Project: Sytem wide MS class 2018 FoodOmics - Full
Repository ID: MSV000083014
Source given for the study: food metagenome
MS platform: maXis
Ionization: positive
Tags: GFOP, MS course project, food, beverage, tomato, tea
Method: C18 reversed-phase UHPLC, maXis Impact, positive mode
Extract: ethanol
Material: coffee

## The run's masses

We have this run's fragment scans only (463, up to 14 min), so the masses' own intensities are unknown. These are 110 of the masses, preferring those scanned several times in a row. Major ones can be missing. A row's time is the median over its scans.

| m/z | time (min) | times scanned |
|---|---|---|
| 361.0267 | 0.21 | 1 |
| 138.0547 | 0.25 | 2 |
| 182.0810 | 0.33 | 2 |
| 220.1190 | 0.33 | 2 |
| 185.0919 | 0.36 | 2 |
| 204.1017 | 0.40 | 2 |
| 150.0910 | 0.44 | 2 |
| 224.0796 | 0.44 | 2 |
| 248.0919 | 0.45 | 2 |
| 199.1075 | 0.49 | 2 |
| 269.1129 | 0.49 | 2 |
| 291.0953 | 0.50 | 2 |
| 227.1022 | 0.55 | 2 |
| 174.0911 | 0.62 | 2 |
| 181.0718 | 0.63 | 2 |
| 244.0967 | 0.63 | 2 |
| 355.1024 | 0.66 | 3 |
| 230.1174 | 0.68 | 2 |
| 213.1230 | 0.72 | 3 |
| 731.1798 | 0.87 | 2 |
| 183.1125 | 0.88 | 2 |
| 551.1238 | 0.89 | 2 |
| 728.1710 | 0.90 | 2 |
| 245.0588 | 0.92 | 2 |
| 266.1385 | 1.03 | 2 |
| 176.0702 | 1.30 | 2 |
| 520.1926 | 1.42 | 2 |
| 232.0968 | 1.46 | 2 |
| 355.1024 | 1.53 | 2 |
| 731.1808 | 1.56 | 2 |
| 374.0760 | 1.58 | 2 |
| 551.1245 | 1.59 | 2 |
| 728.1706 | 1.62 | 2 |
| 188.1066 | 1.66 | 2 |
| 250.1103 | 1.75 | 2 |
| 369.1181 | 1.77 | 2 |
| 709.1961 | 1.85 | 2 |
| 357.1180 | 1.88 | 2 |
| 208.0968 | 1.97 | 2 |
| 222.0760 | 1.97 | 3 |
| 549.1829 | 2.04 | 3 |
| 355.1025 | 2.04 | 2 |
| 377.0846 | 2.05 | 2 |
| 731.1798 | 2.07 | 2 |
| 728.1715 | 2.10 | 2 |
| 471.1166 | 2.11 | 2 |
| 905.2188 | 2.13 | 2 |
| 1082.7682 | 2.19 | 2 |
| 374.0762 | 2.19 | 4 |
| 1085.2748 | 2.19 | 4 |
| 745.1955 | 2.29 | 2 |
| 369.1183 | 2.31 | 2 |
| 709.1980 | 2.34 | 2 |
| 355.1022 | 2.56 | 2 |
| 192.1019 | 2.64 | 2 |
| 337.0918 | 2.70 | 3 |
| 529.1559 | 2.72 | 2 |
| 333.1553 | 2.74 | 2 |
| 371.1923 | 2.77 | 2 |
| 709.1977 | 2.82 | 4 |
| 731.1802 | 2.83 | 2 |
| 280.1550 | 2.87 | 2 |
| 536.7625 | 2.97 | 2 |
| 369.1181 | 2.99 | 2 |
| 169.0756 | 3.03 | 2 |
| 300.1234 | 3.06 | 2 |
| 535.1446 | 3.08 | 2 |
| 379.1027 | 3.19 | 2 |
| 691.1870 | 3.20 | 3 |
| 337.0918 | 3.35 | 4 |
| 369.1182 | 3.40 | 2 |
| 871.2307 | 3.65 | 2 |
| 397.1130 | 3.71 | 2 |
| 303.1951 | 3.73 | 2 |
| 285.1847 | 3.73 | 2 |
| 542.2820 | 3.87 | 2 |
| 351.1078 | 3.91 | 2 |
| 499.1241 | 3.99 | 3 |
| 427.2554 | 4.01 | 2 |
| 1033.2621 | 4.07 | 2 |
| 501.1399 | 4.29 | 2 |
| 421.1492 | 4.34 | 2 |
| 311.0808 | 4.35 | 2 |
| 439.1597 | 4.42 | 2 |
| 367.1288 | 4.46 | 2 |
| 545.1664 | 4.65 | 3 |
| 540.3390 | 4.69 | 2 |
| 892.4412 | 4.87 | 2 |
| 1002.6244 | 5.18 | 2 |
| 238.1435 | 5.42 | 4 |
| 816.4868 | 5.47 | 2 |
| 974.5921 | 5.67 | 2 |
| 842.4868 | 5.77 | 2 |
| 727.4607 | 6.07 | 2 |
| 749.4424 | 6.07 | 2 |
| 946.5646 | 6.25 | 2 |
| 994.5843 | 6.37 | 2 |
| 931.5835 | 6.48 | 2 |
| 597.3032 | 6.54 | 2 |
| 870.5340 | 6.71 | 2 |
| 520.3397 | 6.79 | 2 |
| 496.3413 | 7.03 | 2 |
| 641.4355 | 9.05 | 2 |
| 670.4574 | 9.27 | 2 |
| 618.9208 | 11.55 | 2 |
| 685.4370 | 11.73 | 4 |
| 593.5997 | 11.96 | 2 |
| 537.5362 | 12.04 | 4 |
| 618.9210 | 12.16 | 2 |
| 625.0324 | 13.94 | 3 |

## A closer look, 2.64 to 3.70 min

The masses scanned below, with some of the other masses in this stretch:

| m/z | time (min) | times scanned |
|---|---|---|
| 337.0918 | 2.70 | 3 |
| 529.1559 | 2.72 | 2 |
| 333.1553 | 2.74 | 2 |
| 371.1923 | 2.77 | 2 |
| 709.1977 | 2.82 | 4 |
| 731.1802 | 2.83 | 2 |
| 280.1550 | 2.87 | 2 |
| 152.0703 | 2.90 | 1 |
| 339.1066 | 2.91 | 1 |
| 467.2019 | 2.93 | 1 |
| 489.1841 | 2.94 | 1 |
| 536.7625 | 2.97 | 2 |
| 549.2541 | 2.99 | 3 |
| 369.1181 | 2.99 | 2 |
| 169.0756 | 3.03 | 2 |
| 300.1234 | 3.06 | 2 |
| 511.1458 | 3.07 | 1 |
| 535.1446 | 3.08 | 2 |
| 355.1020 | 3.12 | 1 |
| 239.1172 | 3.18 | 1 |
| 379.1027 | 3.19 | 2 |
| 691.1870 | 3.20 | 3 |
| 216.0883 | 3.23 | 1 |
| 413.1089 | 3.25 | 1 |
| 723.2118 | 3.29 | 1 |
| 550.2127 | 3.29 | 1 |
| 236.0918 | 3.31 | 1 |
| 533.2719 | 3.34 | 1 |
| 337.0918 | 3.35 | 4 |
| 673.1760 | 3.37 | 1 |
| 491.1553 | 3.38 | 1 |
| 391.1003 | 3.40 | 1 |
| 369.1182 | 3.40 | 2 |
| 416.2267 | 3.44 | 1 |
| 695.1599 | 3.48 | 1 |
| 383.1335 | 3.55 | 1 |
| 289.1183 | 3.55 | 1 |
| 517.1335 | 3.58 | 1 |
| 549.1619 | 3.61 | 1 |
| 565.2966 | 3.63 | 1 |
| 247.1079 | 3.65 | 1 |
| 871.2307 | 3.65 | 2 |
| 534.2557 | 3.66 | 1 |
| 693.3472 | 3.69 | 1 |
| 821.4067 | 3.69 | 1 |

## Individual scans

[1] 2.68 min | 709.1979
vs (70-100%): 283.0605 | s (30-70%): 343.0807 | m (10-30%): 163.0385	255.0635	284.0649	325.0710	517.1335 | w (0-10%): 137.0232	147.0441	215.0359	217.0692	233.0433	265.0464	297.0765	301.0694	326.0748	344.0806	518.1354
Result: Likely formula C32H36O18 ([M+H]+, ion C32H37O18+).
Assigned peaks: 137.0232 = C7H5O3+ | 147.0441 = C9H7O2+ | 233.0433 = C12H9O5+ | 255.0635 = C15H11O4+ | 283.0605 = C16H11O5+ | 297.0765 = C17H13O5+ | 301.0694 = C16H13O6+ | 325.0710 = C18H13O6+ | 343.0807 = C18H15O7+ | 517.1335 = C25H25O12+

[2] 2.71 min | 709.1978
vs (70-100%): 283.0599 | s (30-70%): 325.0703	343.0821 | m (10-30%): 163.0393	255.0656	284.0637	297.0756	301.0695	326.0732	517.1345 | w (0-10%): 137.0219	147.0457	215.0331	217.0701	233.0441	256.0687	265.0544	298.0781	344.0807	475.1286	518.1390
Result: Likely formula C32H36O18 ([M+H]+, ion C32H37O18+).
Assigned peaks: 215.0331 = C12H7O4+ | 217.0701 = C9H13O6+ | 233.0441 = C12H9O5+ | 255.0656 = C15H11O4+ | 283.0599 = C16H11O5+ | 297.0756 = C17H13O5+ | 301.0695 = C16H13O6+ | 325.0703 = C18H13O6+ | 343.0821 = C18H15O7+ | 517.1345 = C25H25O12+

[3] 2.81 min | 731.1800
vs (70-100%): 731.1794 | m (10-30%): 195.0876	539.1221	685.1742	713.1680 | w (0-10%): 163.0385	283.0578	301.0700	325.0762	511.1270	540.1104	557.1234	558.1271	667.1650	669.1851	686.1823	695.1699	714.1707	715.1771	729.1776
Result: Elutes with scan 1, and together they fit one molecule, C32H36O18, as [M+H]+ there and [M+Na]+ here. That would make the ion C32H36NaO18+.
Assigned peaks: 283.0578 = C14H12NaO5+ | 301.0700 = C16H13O6+ | 325.0762 = C11H17O11+ | 557.1234 = C25H26NaO13+ | 667.1650 = C31H32NaO15+ loss of CH2O2 + H2O | 685.1742 = C31H34NaO16+ loss of CH2O2 | 686.1823 = C31H35NaO16+• | 713.1680 = C32H34NaO17+ loss of H2O
Ranked candidates for C32H36O18 [M+Na]+: O=C(OC1CC(O)(C(=O)O)CC(O)C1O)C1C(C(=O)OC2CC(O)(C(=O)O)CC(O)C2O)C(c2ccc(O)c(O)c2)C1c1ccc(O)c(O)c1 0.48 | none of these 0.52

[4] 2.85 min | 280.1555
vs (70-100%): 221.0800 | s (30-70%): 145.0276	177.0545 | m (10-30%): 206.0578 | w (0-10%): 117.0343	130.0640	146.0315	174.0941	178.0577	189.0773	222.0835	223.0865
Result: Likely Feruloylcholine, COc1cc(C=CC(=O)OCC[N+](C)(C)C)ccc1O (C15H22NO4, [M]+). Likely class: Cinnamic acids and derivatives.
Assigned peaks: 145.0276 = C9H5O2+ | 177.0545 = C10H9O3+ feruloyl acylium | 206.0578 = C11H10O4+• | 221.0800 = C12H13O4+ from *CCOC(=O)C=Cc1ccc(O)c(OC)c1
Ranked candidates for C15H22NO4 [M]+: Feruloylcholine, COc1cc(C=CC(=O)OCC[N+](C)(C)C)ccc1O 0.77 | COc1ccc(C=CC(=O)OCC[N+](C)(C)C)cc1O 0.05 | none of these 0.18

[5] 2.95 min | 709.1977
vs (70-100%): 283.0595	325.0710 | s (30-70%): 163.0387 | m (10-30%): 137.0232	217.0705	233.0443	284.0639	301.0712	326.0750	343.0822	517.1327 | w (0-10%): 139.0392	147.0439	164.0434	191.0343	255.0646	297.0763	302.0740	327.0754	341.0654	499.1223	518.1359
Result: Likely formula C32H36O18 ([M+H]+, ion C32H37O18+).
Assigned peaks: 137.0232 = C7H5O3+ | 139.0392 = C7H7O3+ | 147.0439 = C9H7O2+ | 191.0343 = C10H7O4+ | 217.0705 = C9H13O6+ | 233.0443 = C12H9O5+ | 255.0646 = C15H11O4+ | 283.0595 = C16H11O5+ | 297.0763 = C17H13O5+ | 301.0712 = C16H13O6+ | 325.0710 = C18H13O6+ | 341.0654 = C18H13O7+ | 343.0822 = C18H15O7+ | 499.1223 = C25H23O11+ | 517.1327 = C25H25O12+

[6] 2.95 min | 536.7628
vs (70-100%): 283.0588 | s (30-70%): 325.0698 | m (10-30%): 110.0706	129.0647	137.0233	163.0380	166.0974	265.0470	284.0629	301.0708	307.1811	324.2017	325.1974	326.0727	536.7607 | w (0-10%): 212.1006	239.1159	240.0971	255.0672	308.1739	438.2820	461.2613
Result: Small ions: 110.0706 C5H8N3+. No confident formula. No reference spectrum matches.

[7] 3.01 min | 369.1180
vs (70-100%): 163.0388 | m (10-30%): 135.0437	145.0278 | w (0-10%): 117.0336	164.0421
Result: Likely formula C17H20O9 ([M+H]+, ion C17H21O9+). Likely class: Cinnamic acids and derivatives.
Assigned peaks: 117.0336 = C8H5O+ | 135.0437 = C8H7O2+ | 145.0278 = C9H5O2+

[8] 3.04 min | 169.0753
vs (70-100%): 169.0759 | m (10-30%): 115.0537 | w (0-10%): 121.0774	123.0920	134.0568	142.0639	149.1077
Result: Likely formula C11H8N2 ([M+H]+, ion C11H9N2+). This scan alone may not settle the call.
Assigned peaks: 115.0537 = C9H7+ loss of C2H2N2 | 142.0639 = C10H8N+ loss of HCN | 169.0759 = C11H9N2+ (precursor)
Ranked candidates for C11H8N2 [M+H]+: Norharman, c1ccc2c(c1)[nH]c1cnccc12 0.42 | Carboline, c1ccc2c(c1)[nH]c1ncccc12 0.19 | 5-Carboline, c1ccc2c(c1)[nH]c1ccncc12 0.03 | none of these 0.36

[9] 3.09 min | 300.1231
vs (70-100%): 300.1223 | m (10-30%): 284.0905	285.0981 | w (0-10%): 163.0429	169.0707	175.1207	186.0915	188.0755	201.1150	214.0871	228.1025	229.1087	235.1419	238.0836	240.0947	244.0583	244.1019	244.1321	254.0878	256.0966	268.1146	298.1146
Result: Tentative composition C17H18NO4+.
Assigned peaks: 186.0915 = C12H12NO+ | 201.1150 = C13H15NO+• | 228.1025 = C14H14NO2+ loss of C3H4O2 | 229.1087 = C14H15NO2+• | 244.1321 = C15H18NO2+ loss of C2O2 | 256.0966 = C15H14NO3+ loss of C2H4O | 284.0905 = C16H14NO4+ loss of CH4 | 285.0981 = C16H15NO4+• | 300.1223 = C17H18NO4+ (precursor)

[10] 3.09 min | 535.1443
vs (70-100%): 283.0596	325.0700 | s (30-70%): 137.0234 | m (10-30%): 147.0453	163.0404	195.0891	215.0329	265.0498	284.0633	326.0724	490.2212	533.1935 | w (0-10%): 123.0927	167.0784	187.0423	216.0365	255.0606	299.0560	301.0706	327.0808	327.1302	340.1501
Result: Tentative composition C25H27O13+. This scan alone may not settle the call.
Assigned peaks: 137.0234 = C7H5O3+ | 215.0329 = C12H7O4+ | 265.0498 = C16H9O4+ | 283.0596 = C16H11O5+ | 299.0560 = C16H11O6+ | 301.0706 = C16H13O6+ | 325.0700 = C18H13O6+

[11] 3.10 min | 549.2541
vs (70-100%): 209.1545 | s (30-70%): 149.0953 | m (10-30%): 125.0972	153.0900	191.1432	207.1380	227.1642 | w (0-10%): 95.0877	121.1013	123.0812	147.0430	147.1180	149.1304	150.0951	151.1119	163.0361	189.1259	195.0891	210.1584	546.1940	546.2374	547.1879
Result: Likely formula C25H40O13 ([M+H]+, ion C25H41O13+).

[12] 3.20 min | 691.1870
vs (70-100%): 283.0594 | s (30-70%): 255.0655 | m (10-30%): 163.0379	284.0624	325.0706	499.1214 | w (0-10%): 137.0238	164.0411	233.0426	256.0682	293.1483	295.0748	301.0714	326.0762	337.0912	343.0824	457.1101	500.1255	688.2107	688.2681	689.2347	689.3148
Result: Tentative composition C32H35O17+.
Assigned peaks: 255.0655 = C15H11O4+ | 283.0594 = C16H11O5+ | 301.0714 = C16H13O6+ | 325.0706 = C18H13O6+ | 337.0912 = C16H17O8+ | 343.0824 = C18H15O7+ | 457.1101 = C23H21O10+ | 499.1214 = C25H23O11+

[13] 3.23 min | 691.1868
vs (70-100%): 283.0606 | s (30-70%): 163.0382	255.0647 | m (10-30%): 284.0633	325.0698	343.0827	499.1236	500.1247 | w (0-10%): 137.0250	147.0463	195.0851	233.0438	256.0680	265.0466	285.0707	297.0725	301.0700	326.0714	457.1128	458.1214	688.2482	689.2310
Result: Tentative composition C32H35O17+.
Assigned peaks: 195.0851 = C7H15O6+ | 233.0438 = C12H9O5+ | 255.0647 = C15H11O4+ | 283.0606 = C16H11O5+ | 301.0700 = C16H13O6+ | 325.0698 = C18H13O6+ | 457.1128 = C23H21O10+ | 499.1236 = C25H23O11+

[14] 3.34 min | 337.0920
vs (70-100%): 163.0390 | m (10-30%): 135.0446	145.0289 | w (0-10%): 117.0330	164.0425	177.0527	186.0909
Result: Likely formula C16H16O8 ([M+H]+, ion C16H17O8+).
Assigned peaks: 117.0330 = C8H5O+ | 135.0446 = C8H7O2+ | 145.0289 = C9H5O2+
Ranked candidates for C16H16O8 [M+H]+: Dactylifric acid, O=C(C=Cc1ccc(O)c(O)c1)OC1C=C(C(=O)O)CC(O)C1O 0.14 | 3-Caffeoylquinic acid lactone, O=C(C=Cc1ccc(O)c(O)c1)OC1CC2(O)CC(OC2=O)C1O 0.09 | 4-o-caffeoylshikimic acid, O=C(C=Cc1ccc(O)c(O)c1)OC1C(O)C=C(C(=O)O)CC1O 0.07 | O=C(C=Cc1ccc(O)c(O)c1)OC12CC(O)C(O)C(C1)OC2=O 0.05 | none of these 0.65

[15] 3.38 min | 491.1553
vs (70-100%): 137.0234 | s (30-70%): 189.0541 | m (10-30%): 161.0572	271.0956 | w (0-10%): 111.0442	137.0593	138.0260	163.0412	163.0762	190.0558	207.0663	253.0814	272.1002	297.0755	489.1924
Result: Tentative composition C24H27O11+. This scan alone may not settle the call.
Assigned peaks: 137.0234 = C7H5O3+ | 137.0593 = C8H9O2+ | 189.0541 = C11H9O3+ | 271.0956 = C16H15O4+ | 297.0755 = C17H13O5+

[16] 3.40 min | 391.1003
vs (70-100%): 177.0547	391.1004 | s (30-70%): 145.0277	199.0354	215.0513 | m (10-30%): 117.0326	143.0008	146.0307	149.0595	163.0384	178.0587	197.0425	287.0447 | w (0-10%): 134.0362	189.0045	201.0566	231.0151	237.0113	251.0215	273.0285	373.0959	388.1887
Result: [M+Na]+ of C17H20O9; best candidate, uncertain: 3-O-Feruloylquinic acid, COc1cc(C=CC(=O)OC2CC(O)(C(=O)O)CC(O)C2O)ccc1O. Likely class: Organooxygen compounds.
Assigned peaks: 117.0326 = C8H5O+ | 145.0277 = C9H5O2+ | 149.0595 = C9H9O2+ | 177.0547 = C10H9O3+ | 197.0425 = C7H10NaO5+ | 199.0354 = C10H8NaO3+ | 215.0513 = C7H12NaO6+ | 391.1004 = C17H20NaO9+ (precursor)
Ranked candidates for C17H20O9 [M+Na]+: 3-O-Feruloylquinic acid, COc1cc(C=CC(=O)OC2CC(O)(C(=O)O)CC(O)C2O)ccc1O 0.68 | 4-Feruloylquinic acid, COc1cc(C=CC(=O)OC2C(O)CC(O)(C(=O)O)CC2O)ccc1O 0.09 | none of these 0.23

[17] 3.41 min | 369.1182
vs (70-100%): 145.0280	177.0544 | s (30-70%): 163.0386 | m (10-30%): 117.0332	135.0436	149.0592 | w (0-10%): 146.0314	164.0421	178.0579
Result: Elutes with scan 16, and the two masses fit one molecule, C17H20O9, as [M+Na]+ there and [M+H]+ here. [M+H]+ of C17H20O9: 3-O-Feruloylquinic acid, COc1cc(C=CC(=O)OC2CC(O)(C(=O)O)CC(O)C2O)ccc1O, or an isomer much like it. Likely class: Organooxygen compounds.
Assigned peaks: 117.0332 = C8H5O+ | 135.0436 = C8H7O2+ | 145.0280 = C9H5O2+ | 149.0592 = C9H9O2+ | 177.0544 = C10H9O3+
Ranked candidates for C17H20O9 [M+H]+: 3-O-Feruloylquinic acid, COc1cc(C=CC(=O)OC2CC(O)(C(=O)O)CC(O)C2O)ccc1O 0.35 | COc1ccc(C=CC(=O)OC2CC(O)(C(=O)O)CC(O)C2O)cc1O 0.08 | 4-Feruloylquinic acid, COc1cc(C=CC(=O)OC2C(O)CC(O)(C(=O)O)CC2O)ccc1O 0.04 | none of these 0.53

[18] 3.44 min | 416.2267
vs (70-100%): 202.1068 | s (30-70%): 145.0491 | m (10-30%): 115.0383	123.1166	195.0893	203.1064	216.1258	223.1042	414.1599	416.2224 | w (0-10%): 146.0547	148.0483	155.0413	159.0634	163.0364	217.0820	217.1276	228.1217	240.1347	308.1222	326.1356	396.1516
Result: Likely formula C20H33NO8 ([M+H]+, ion C20H34NO8+). This scan alone may not settle the call.
Assigned peaks: 115.0383 = C5H7O3+ | 123.1166 = C9H15+ | 145.0491 = C6H9O4+ | 195.0893 = C10H13NO3+• | 202.1068 = C9H16NO4+ | 203.1064 = C13H15O2+ | 228.1217 = C11H18NO4+ | 416.2224 = C20H34NO8+ (precursor)

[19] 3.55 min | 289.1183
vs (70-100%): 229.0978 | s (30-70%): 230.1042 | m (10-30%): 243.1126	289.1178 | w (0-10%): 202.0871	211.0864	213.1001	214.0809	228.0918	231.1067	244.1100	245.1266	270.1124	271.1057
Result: Likely formula C15H16N2O4 ([M+H]+, ion C15H17N2O4+).
Assigned peaks: 211.0864 = C13H11N2O+ loss of C2H6O3 | 229.0978 = C13H13N2O2+ loss of C2H4O2 | 230.1042 = C13H14N2O2+• | 243.1126 = C14H15N2O2+ loss of CH2O2 | 289.1178 = C15H17N2O4+ (precursor)

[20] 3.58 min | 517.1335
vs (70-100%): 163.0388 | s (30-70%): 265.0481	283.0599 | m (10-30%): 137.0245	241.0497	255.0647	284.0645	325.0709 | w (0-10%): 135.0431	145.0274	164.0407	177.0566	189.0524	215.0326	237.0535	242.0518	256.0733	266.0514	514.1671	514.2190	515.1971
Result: Likely formula C25H24O12 ([M+H]+, ion C25H25O12+).
Assigned peaks: 135.0431 = C8H7O2+ | 145.0274 = C9H5O2+ | 215.0326 = C12H7O4+ | 237.0535 = C15H9O3+ | 241.0497 = C14H9O4+ | 255.0647 = C15H11O4+ | 265.0481 = C16H9O4+ | 283.0599 = C16H11O5+ | 325.0709 = C18H13O6+
Ranked candidates for C25H24O12 [M+H]+: O=C(C=Cc1ccc2c(c1)OC(=O)CC(c1ccc(O)c(O)c1)O2)OC1CC(O)(C(=O)O)CC(O)C1O (in silico) 0.08 | Cynarin, O=C(C=Cc1ccc(O)c(O)c1)OC1CC(OC(=O)C=Cc2ccc(O)c(O)c2)(C(=O)O)CC(O)C1O 0.07 | 3,4-di-O-caffeoylquinic acid, O=C(C=Cc1ccc(O)c(O)c1)OC1CC(O)(C(=O)O)CC(O)C1OC(=O)C=Cc1ccc(O)c(O)c1 0.06 | Isochlorogenic acid A, O=C(C=Cc1ccc(O)c(O)c1)OC1CC(O)(C(=O)O)CC(OC(=O)C=Cc2ccc(O)c(O)c2)C1O 0.05 | none of these 0.74

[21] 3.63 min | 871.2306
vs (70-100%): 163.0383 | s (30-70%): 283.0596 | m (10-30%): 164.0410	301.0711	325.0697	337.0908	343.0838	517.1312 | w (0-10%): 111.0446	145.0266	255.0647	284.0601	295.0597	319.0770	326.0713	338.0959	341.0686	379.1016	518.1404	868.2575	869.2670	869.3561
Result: Tentative composition C41H43O21+.
Assigned peaks: 255.0647 = C15H11O4+ | 283.0596 = C16H11O5+ | 295.0597 = C17H11O5+ | 301.0711 = C16H13O6+ | 325.0697 = C18H13O6+ | 337.0908 = C16H17O8+ | 517.1312 = C25H25O12+

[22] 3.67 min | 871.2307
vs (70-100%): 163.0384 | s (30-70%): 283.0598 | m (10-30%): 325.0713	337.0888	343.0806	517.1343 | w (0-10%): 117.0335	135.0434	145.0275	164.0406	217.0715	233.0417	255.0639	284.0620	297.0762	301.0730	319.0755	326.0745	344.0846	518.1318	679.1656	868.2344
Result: Tentative composition C41H43O21+.
Assigned peaks: 135.0434 = C8H7O2+ | 145.0275 = C9H5O2+ | 255.0639 = C15H11O4+ | 283.0598 = C16H11O5+ | 297.0762 = C17H13O5+ | 325.0713 = C18H13O6+ | 343.0806 = C18H15O7+ | 517.1343 = C25H25O12+

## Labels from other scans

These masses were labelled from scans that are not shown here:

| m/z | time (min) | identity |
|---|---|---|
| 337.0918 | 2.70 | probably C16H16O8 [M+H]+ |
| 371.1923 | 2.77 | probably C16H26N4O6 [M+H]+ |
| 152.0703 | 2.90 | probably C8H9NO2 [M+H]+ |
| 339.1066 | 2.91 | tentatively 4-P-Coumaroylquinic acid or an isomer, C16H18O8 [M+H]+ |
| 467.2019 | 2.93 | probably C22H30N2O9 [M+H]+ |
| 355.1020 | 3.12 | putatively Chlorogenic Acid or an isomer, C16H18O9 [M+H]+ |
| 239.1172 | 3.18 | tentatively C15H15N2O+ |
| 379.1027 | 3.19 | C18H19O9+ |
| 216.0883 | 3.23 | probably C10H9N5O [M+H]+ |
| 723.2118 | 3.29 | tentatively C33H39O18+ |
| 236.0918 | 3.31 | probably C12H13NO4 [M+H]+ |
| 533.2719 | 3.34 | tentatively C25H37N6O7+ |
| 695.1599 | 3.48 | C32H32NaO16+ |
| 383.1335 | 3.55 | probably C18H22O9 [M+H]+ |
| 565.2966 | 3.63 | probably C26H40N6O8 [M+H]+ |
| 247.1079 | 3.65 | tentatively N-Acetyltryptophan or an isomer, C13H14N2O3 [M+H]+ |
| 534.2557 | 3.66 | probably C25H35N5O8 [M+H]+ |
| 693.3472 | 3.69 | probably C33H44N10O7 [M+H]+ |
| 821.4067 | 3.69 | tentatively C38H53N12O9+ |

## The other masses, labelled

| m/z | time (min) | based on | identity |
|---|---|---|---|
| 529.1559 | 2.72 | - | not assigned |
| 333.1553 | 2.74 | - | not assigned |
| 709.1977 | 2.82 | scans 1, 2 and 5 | probably C32H36O18 [M+H]+ |
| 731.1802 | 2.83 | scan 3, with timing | probably [M+Na]+ of the molecule that gives 709.1977 (C32H36O18) |
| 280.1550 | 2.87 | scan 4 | likely Feruloylcholine, C15H22NO4 [M]+ |
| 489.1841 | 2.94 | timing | probably [M+Na]+ of the molecule that gives 467.2019 (C22H30N2O9) |
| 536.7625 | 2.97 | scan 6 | not assigned |
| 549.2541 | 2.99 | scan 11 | probably C25H40O13 [M+H]+ |
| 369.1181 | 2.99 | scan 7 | probably C17H20O9 [M+H]+ |
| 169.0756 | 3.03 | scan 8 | probably C11H8N2 [M+H]+ |
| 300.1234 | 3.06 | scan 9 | tentatively C17H18NO4+ |
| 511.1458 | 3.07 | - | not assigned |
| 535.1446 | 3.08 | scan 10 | tentatively C25H27O13+ |
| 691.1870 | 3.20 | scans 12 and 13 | tentatively C32H35O17+ |
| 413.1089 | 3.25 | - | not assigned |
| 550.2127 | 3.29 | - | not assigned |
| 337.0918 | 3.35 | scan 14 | probably C16H16O8 [M+H]+ |
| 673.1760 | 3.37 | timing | probably [2M+H]+ of the molecule that gives 337.0918 (C16H16O8) |
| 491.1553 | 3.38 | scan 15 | tentatively C24H27O11+ |
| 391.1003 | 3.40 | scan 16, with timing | probably [M+Na]+ of the molecule that gives 369.1182 (3-O-Feruloylquinic acid or an isomer) |
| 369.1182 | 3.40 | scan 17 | 3-O-Feruloylquinic acid or an isomer, C17H20O9 [M+H]+ |
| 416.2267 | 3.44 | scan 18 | probably C20H33NO8 [M+H]+ |
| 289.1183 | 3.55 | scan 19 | probably C15H16N2O4 [M+H]+ |
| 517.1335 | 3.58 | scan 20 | probably C25H24O12 [M+H]+ |
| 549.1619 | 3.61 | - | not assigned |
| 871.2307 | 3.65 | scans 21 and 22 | tentatively C41H43O21+ |

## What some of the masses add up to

- At 2.82 min, 2 masses probably come from one molecule, C32H36O18: 709.1977 [M+H]+ and 731.1802 [M+Na]+.
- At 2.93 min, 2 masses probably come from one molecule, C22H30N2O9: 467.2019 [M+H]+ and 489.1841 [M+Na]+.
- At 3.35 min, 2 masses probably come from one molecule, C16H16O8: 337.0918 [M+H]+ and 673.1760 [2M+H]+.
- At 3.40 min, 2 masses probably come from one molecule, 3-O-Feruloylquinic acid or an isomer (C17H20O9): 369.1182 [M+H]+ and 391.1003 [M+Na]+.